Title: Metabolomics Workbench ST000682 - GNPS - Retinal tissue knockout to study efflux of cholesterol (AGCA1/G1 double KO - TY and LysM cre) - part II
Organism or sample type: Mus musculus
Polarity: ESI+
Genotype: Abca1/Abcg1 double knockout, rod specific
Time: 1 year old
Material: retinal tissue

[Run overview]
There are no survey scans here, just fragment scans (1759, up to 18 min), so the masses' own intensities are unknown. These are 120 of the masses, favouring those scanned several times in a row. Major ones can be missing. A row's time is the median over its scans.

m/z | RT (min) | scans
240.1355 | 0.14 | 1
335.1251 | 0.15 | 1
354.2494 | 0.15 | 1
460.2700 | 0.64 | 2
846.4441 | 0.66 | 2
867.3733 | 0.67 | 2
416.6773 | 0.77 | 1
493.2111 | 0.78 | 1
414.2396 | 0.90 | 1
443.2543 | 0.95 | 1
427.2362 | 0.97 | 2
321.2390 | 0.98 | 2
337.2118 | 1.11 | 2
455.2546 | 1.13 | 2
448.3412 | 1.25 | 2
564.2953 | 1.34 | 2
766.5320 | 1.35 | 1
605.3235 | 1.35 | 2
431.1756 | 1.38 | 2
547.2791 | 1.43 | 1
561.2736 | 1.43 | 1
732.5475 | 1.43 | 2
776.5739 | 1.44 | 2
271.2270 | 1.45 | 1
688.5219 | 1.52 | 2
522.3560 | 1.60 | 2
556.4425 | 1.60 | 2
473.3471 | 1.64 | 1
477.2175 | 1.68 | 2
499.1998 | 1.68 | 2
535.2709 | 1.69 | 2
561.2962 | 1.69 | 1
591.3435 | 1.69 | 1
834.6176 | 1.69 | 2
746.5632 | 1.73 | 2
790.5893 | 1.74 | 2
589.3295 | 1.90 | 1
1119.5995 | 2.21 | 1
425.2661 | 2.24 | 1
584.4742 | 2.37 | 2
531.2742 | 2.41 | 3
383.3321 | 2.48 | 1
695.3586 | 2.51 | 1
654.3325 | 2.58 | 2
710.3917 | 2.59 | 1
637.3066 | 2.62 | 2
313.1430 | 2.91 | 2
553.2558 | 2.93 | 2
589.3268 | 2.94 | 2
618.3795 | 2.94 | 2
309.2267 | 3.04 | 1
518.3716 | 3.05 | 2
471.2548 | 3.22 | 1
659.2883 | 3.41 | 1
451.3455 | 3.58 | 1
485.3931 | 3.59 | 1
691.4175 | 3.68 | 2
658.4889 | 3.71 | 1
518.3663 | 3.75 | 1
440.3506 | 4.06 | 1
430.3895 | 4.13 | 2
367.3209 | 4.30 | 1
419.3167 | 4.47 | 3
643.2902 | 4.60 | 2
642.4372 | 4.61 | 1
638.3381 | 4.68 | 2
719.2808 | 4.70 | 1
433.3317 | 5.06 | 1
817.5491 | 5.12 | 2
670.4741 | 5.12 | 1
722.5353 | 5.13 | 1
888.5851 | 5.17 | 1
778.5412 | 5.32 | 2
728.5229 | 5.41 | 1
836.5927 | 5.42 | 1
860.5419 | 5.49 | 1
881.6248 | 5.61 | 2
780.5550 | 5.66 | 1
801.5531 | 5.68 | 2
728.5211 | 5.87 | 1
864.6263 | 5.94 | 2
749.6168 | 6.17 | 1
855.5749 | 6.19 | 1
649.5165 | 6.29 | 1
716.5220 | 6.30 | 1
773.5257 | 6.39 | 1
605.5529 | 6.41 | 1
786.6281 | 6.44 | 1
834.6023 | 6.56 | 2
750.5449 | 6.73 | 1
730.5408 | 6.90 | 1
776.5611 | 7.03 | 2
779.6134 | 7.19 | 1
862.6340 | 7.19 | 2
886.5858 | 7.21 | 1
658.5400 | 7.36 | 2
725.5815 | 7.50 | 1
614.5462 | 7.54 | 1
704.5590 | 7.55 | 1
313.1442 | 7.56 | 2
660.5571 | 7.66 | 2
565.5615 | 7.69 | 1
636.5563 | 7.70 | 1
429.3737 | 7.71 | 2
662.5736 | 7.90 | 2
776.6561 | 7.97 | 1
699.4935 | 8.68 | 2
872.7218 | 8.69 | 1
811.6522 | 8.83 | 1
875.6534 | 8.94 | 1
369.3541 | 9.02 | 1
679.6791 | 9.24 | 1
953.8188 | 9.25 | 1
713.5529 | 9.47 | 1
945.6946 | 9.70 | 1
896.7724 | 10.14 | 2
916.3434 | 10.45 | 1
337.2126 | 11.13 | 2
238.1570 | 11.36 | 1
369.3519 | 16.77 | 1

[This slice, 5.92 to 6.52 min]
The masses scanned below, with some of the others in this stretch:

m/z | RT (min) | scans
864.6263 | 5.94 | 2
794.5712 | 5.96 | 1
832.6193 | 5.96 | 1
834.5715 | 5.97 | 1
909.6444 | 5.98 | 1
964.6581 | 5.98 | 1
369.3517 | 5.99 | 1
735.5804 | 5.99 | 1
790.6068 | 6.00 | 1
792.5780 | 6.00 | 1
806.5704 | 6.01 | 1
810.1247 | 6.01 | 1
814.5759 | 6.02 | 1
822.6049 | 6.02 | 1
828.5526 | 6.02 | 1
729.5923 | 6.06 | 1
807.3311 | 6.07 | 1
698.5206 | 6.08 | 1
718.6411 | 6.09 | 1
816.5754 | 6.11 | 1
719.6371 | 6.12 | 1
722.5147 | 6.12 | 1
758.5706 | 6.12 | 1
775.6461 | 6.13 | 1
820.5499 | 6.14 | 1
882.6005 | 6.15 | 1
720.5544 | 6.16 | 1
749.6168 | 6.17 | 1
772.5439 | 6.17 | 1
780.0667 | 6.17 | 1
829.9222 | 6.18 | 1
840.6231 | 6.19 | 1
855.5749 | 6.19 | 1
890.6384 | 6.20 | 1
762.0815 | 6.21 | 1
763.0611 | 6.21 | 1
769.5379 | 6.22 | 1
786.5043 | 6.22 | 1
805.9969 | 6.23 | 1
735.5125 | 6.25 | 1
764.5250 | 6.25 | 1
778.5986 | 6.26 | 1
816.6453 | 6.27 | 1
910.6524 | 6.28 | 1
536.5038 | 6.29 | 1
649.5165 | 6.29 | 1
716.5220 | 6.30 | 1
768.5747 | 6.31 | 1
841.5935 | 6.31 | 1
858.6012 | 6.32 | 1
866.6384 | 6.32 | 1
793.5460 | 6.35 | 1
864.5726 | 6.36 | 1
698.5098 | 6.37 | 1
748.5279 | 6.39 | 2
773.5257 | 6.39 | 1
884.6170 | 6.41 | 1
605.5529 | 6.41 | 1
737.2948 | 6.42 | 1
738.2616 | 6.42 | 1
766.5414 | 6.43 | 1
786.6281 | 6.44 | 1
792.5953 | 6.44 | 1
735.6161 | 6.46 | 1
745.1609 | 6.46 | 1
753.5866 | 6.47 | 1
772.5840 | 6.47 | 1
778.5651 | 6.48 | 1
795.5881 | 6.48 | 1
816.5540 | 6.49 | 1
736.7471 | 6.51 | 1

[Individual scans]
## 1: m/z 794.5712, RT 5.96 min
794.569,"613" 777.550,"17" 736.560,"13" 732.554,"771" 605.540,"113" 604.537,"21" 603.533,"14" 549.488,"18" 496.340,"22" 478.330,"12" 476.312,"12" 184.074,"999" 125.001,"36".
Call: Ion formula C45H81NO8P+; adduct and structure open. (p = 0.92)

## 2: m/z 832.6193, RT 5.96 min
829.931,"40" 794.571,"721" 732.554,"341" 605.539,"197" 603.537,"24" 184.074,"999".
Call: Formula only (level 4): ion C49H87NO7P+; adduct uncertain.

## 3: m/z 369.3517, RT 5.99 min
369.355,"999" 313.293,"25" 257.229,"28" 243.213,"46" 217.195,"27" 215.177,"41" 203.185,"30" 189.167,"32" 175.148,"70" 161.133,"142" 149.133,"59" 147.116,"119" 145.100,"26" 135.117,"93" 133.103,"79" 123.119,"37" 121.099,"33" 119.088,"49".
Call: Small ions: 161.133 C12H17+, 149.133 C11H17+, 135.117 C10H15+. No confident formula. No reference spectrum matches.

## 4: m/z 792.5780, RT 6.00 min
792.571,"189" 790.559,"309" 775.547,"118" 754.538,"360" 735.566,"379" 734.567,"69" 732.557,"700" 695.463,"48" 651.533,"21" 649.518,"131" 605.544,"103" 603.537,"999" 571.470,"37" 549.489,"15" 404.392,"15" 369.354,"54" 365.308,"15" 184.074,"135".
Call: Assigned ions: 732.557 C40H79NO8P+, 649.518 C36H74O7P+, 603.537 C39H71O4+, 184.074 C5H15NO4P+. Ion formula C42H83NO10P+; adduct and structure open. (p = 0.98)

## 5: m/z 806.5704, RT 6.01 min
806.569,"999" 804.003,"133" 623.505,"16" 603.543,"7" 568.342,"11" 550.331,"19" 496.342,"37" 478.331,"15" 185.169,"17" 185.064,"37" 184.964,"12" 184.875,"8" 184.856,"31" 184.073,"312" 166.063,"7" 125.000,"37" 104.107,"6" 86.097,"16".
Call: Assigned ions: 184.073 C5H15NO4P+, 125.000 C2H6O4P+. phosphatidylcholine; PC 38:6; C46H80NO8P; [M+H]+.

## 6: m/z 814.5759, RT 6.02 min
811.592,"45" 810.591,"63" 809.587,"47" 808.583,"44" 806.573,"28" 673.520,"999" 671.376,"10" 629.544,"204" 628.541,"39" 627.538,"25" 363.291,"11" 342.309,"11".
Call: Ion formula probably C48H81NO7P+. Another ion of the same compound would help confirm this. (p = 0.52)

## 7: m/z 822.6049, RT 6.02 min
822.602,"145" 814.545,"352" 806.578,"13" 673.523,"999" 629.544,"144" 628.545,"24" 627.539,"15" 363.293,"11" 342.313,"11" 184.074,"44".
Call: Ion formula probably C47H85NO8P+. (p = 0.64)

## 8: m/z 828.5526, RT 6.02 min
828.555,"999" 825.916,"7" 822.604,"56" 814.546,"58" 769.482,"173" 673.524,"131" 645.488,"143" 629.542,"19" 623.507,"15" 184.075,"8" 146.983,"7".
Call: Appears at about the same time as scan 5, and together they fit one molecule, C46H80NO8P, as [M+H]+ there and [M+Na]+ here. That would make the ion C46H80NNaO8P+.

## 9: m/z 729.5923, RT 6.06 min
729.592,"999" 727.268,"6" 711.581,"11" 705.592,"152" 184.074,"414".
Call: Likely the lipid SM 36:2;O2 (C41H81N2O6P, [M+H]+). (p = 0.81)

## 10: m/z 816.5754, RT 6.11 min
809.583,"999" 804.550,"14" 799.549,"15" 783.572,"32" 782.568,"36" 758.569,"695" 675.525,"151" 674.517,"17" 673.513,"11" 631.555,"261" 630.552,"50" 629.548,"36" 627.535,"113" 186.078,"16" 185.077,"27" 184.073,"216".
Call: Ion formula probably C44H83NO10P+. (p = 0.58)

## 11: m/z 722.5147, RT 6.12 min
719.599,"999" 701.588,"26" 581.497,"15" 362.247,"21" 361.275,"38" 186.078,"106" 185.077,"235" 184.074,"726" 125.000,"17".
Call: Ion formula probably C41H73NO7P+.

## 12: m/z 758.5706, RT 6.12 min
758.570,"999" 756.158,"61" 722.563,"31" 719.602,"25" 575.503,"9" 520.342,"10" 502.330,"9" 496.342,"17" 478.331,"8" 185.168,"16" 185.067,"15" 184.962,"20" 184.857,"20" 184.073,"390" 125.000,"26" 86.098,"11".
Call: Peaks explained: 496.342 C24H51NO7P+, 184.073 C5H15NO4P+, 125.000 C2H6O4P+. Level 3: PC 34:2 | C42H80NO8P | [M+H]+.

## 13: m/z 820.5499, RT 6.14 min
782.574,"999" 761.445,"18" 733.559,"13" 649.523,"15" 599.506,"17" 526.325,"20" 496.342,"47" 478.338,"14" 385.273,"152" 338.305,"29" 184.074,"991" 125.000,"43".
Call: Ion formula probably C46H79NO9P+. A better scan would help confirm this. (p = 0.86)

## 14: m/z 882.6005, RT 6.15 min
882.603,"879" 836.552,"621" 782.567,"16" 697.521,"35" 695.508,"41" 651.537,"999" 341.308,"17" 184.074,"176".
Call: Ion C52H85NO8P+, likely [M+H]+ of C52H84NO8P; structure open. (p = 0.84) Likely class: Glycerophospholipids. A better scan would help confirm this.

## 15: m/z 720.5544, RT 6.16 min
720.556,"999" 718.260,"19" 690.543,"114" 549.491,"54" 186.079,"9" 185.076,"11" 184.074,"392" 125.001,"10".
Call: Assigned ions: 690.543 C38H77NO7P+, 184.074 C5H15NO4P+. phosphatidylcholine; PC 31:0; C39H78NO8P; [M+H]+.

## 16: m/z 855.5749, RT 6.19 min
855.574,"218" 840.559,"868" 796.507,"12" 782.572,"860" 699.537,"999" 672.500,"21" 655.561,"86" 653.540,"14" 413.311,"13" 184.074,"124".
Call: Tentatively the lipid PC 42:9;O (C50H82NO9P, [M+H-H2O]+). What was isolated is the M+1 isotope of that ion. (p = 0.53)

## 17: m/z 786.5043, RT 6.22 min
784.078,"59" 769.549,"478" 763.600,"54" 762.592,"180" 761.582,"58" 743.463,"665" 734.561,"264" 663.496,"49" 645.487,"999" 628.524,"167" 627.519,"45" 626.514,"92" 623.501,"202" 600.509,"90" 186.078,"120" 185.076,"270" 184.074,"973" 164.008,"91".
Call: Mass differences fit C2H8NO4P to 645.487. Peaks explained: 743.463 C41H69NaO8P+, 164.008 C2H8NNaO4P+. Ion formula probably C43H74NNaO8P+. (p = 0.83) Likely class: Glycerophospholipids.

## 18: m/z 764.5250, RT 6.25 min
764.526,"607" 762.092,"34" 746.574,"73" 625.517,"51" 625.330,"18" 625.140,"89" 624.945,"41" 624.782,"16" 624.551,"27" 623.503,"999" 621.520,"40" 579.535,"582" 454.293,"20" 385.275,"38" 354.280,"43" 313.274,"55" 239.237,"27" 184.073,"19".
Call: Peaks explained: 579.535 C37H71O4+, 313.274 C19H37O3+. Lipid: PE 38:6 (C43H74NO8P, [M+H]+).

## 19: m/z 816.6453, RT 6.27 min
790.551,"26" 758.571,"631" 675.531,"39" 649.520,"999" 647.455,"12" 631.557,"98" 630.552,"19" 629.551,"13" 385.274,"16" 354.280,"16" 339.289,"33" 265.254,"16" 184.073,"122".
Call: Ion C46H91NO8P+, likely [M+H]+ of C46H90NO8P; structure open. A better scan would help confirm this. (p = 0.78)

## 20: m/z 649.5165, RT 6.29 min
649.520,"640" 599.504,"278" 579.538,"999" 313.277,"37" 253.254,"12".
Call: Ion formula probably C38H69N2O6+. A better scan would help confirm this. Much of the strong signal is not assigned to this ion.

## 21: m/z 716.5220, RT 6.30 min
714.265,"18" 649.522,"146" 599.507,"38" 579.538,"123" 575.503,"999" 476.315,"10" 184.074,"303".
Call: Mass differences fit C2H8NO4P to 575.503. Peaks explained: 579.538 C37H71O4+, 575.503 C37H67O4+, 184.074 C5H15NO4P+. Ion formula probably C39H75NO8P+. (p = 0.87) Likely class: Glycerophospholipids.

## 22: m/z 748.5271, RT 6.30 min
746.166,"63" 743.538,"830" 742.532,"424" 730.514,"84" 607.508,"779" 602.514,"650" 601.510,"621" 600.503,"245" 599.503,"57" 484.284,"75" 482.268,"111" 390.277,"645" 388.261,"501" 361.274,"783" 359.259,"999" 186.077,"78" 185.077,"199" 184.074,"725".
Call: Peaks explained: 361.274 C23H37O3+, 359.259 C23H35O3+. Ion formula C43H75NO7P+; adduct and structure open. (p = 1.00) Likely class: Glycerophospholipids.

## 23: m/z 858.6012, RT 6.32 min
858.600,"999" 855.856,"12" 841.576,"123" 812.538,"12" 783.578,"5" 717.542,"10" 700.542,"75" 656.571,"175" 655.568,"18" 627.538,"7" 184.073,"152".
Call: Peaks explained: 841.576 C50H82O8P+, 700.542 C43H75NO4P+, 655.568 C43H75O4+, 184.073 C5H15NO4P+. PC 42:8, C50H84NO8P, [M+H]+; phosphatidylcholine by its class-specific fragments.

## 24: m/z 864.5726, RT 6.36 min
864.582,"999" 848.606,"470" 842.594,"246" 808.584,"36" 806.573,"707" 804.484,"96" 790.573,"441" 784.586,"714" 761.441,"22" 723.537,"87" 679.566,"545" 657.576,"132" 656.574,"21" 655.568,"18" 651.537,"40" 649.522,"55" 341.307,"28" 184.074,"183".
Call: Fragments: 806.573 C46H81NO8P+, 651.537 C43H71O4+, 649.522 C43H69O4+. PS 42:6, C48H82NO10P, [M+H]+; phosphatidylserine by its class-specific fragments.

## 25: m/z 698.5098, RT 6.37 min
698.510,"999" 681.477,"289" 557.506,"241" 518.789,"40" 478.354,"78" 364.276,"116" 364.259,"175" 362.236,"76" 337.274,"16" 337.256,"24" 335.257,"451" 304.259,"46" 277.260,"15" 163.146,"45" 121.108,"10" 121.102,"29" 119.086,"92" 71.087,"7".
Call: Ion formula probably C39H73NO7P+. A better scan would help confirm this.

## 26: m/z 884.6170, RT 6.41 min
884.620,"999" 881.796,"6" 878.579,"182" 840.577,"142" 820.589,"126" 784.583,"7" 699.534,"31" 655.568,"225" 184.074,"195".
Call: Fragments: 820.589 C47H83NO8P+, 655.568 C43H75O4+, 184.074 C5H15NO4P+. Level 3: PC 44:9 | C52H86NO8P | [M+H]+.

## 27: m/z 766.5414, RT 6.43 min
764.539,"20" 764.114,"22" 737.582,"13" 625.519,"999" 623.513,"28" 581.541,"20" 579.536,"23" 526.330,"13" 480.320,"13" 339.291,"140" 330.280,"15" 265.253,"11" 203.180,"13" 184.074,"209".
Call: Fragment formulas: 339.291 C21H39O3+, 184.074 C5H15NO4P+. Ion formula C43H77NO8P+; adduct and structure open. (p = 1.00) Likely class: Glycerophospholipids.

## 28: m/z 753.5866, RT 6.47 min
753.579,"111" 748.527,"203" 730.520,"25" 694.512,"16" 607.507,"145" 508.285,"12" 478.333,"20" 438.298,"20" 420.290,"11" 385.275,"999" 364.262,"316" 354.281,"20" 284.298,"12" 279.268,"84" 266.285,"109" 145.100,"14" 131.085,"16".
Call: Assigned product ions: 279.268 C19H35O+, 266.285 C18H36N+. Tentatively the lipid SM 36:1;O2 (C41H83N2O6P, [M+Na]+). (p = 0.65)

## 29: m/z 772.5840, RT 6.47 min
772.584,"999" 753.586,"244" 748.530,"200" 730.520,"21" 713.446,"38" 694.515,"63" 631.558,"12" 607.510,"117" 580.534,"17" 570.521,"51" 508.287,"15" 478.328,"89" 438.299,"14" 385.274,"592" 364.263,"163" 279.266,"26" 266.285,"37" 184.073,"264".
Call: Ion C43H83NO8P+, likely [M+H]+ of C43H82NO8P; structure open. (p = 0.78) Likely class: Glycerophospholipids. A better scan would help confirm this.

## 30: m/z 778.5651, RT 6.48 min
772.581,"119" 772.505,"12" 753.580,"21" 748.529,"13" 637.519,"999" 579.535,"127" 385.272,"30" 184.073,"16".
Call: Ion formula probably C45H79NO7P+. What was isolated is the M+2 isotope of that ion. (p = 0.51)

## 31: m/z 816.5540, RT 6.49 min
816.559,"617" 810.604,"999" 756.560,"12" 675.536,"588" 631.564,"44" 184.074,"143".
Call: Mass differences fit C2H8NO4P to 675.536. Ion formula probably C47H79NO8P+.

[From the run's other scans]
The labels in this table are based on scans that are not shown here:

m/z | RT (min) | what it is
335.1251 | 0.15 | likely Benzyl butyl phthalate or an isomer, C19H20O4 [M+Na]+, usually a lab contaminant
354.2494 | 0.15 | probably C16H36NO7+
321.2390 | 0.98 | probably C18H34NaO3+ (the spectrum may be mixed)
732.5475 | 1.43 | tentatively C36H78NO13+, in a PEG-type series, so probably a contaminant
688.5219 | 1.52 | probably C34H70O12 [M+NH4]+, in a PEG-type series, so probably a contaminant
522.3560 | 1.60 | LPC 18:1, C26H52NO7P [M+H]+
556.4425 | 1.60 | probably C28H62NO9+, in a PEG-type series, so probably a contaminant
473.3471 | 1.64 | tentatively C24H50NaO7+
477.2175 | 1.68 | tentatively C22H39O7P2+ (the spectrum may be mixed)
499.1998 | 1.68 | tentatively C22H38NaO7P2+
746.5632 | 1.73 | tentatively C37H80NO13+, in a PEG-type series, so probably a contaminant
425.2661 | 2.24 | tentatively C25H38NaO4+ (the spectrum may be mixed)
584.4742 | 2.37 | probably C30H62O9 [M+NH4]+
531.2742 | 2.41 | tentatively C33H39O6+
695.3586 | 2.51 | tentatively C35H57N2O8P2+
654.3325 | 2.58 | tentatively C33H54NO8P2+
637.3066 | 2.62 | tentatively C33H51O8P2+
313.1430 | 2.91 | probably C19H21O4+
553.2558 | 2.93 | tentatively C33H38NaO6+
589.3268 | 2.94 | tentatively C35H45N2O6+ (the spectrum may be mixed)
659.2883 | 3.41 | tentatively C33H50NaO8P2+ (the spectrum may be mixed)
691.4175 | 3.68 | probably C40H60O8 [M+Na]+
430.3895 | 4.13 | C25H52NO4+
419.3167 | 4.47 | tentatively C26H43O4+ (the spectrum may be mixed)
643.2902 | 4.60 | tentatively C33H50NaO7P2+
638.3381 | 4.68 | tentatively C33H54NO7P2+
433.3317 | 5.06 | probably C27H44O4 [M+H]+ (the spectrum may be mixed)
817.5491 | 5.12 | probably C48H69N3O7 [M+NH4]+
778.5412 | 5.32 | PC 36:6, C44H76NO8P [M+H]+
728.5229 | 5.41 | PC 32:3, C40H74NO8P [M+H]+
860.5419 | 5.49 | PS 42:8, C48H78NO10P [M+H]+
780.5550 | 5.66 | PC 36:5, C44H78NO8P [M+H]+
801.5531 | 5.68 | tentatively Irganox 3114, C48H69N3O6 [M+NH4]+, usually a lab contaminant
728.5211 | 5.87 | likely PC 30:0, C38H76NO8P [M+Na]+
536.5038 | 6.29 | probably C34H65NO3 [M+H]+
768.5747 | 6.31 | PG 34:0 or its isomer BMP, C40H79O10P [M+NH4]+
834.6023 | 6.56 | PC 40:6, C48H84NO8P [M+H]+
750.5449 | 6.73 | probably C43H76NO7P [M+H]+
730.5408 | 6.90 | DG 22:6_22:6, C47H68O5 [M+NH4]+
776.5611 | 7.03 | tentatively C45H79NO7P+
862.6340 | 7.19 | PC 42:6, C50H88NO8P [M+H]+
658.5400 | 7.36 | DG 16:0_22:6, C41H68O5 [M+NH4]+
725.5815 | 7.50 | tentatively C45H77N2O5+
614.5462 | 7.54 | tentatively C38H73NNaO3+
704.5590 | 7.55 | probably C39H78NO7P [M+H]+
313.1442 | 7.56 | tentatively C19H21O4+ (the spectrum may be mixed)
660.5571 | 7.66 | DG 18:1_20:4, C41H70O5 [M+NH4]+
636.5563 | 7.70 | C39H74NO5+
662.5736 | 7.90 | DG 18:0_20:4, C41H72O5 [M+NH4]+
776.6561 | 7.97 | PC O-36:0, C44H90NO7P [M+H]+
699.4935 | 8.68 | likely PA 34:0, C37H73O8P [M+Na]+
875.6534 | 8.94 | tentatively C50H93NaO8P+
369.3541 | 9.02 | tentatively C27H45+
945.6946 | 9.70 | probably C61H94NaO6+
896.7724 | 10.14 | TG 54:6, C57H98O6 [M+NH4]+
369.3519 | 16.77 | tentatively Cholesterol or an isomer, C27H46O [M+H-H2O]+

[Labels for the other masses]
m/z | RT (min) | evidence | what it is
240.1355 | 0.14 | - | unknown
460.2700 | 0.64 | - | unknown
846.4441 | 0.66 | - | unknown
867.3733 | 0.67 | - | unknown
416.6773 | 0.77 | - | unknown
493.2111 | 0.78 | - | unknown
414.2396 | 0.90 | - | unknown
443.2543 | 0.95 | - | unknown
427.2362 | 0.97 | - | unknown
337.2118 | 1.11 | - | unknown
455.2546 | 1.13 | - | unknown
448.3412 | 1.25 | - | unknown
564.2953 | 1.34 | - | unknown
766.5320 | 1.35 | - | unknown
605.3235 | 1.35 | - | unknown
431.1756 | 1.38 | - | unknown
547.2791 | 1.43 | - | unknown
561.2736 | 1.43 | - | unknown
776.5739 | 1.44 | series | likely a PEG-type polymer or detergent, in a series 44.026 Da apart in neutral mass
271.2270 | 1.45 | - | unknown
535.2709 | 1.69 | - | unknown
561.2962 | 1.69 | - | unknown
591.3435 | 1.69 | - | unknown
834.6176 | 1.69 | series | likely a PEG-type polymer or detergent, in a series 44.026 Da apart in neutral mass
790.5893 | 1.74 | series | likely a PEG-type polymer or detergent, in a series 44.026 Da apart in neutral mass
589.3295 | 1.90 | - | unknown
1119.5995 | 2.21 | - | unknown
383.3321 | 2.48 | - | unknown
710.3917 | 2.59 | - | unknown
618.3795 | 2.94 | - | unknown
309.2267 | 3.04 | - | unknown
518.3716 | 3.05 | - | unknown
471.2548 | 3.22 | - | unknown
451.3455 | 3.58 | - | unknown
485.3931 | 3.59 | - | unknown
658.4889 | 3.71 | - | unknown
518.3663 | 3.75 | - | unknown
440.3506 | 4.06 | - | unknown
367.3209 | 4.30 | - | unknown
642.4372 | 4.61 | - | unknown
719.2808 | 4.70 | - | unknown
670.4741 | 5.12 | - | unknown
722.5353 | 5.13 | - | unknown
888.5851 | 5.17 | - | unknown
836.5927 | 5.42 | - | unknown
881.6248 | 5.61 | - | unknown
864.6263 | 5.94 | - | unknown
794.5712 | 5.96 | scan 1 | C45H81NO8P+
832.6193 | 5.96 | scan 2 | C49H87NO7P+
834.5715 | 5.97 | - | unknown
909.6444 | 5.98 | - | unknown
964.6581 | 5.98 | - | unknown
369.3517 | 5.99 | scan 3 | unknown
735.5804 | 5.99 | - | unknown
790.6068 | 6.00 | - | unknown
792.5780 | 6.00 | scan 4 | C42H83NO10P+
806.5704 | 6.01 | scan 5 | PC 38:6, C46H80NO8P [M+H]+
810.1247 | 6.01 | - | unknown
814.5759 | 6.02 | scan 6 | tentatively C48H81NO7P+
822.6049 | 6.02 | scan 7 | tentatively C47H85NO8P+
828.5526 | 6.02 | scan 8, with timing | probably [M+Na]+ of the molecule that gives 806.5704 (PC 38:6)
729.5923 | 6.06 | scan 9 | likely SM 36:2;O2, C41H81N2O6P [M+H]+
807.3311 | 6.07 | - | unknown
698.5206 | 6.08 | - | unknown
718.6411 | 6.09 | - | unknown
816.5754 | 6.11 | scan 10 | tentatively C44H83NO10P+
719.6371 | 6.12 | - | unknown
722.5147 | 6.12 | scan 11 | tentatively C41H73NO7P+
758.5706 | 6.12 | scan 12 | PC 34:2, C42H80NO8P [M+H]+
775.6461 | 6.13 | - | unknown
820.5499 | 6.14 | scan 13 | tentatively C46H79NO9P+
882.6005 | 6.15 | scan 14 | probably C52H84NO8P [M+H]+
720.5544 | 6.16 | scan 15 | PC 31:0, C39H78NO8P [M+H]+
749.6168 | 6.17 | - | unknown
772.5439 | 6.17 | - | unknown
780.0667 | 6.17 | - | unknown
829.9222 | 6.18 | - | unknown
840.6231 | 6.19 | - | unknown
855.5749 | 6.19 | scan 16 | perhaps an isotope peak of C50H81NO8P+
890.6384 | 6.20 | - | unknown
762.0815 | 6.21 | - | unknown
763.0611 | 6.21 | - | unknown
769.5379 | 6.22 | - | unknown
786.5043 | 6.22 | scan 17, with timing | probably [M+Na]+ of the molecule that gives 764.5250 (PE 38:6)
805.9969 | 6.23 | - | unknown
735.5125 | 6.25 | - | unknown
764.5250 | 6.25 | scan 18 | PE 38:6, C43H74NO8P [M+H]+
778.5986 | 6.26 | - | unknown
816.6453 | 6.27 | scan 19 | probably C46H90NO8P [M+H]+
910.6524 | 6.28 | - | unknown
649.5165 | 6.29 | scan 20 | tentatively C38H69N2O6+ (the spectrum may be mixed)
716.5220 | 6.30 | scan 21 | tentatively C39H75NO8P+
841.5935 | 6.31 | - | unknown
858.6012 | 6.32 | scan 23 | PC 42:8, C50H84NO8P [M+H]+
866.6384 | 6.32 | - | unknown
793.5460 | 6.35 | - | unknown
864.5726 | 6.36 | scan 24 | PS 42:6, C48H82NO10P [M+H]+
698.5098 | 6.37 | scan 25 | tentatively C39H73NO7P+
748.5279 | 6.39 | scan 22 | C43H75NO7P+
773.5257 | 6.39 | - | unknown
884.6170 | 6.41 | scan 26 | PC 44:9, C52H86NO8P [M+H]+
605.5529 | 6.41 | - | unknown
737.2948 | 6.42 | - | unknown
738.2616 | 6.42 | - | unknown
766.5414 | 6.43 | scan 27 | C43H77NO8P+
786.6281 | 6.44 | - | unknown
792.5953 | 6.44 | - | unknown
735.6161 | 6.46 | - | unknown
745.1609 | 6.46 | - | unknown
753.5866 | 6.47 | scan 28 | tentatively SM 36:1;O2, C41H83N2O6P [M+Na]+
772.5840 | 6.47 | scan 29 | probably C43H82NO8P [M+H]+
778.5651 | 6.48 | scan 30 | perhaps an isotope peak of C45H79NO7P+
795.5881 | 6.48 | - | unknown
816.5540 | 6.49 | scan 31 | tentatively C47H79NO8P+
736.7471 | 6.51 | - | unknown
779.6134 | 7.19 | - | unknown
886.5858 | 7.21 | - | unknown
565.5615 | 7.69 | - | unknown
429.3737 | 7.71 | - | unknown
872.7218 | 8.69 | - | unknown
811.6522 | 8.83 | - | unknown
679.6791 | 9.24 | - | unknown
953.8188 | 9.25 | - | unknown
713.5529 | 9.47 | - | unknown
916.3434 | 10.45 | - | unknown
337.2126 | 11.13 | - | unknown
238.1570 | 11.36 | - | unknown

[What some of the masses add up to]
- At 6.01 min, 2 masses probably come from one molecule, PC 38:6 (C46H80NO8P): 806.5704 [M+H]+ and 828.5526 [M+Na]+.
- At 6.25 min, 2 masses probably come from one molecule, PE 38:6 (C43H74NO8P): 764.5250 [M+H]+ and 786.5043 [M+Na]+.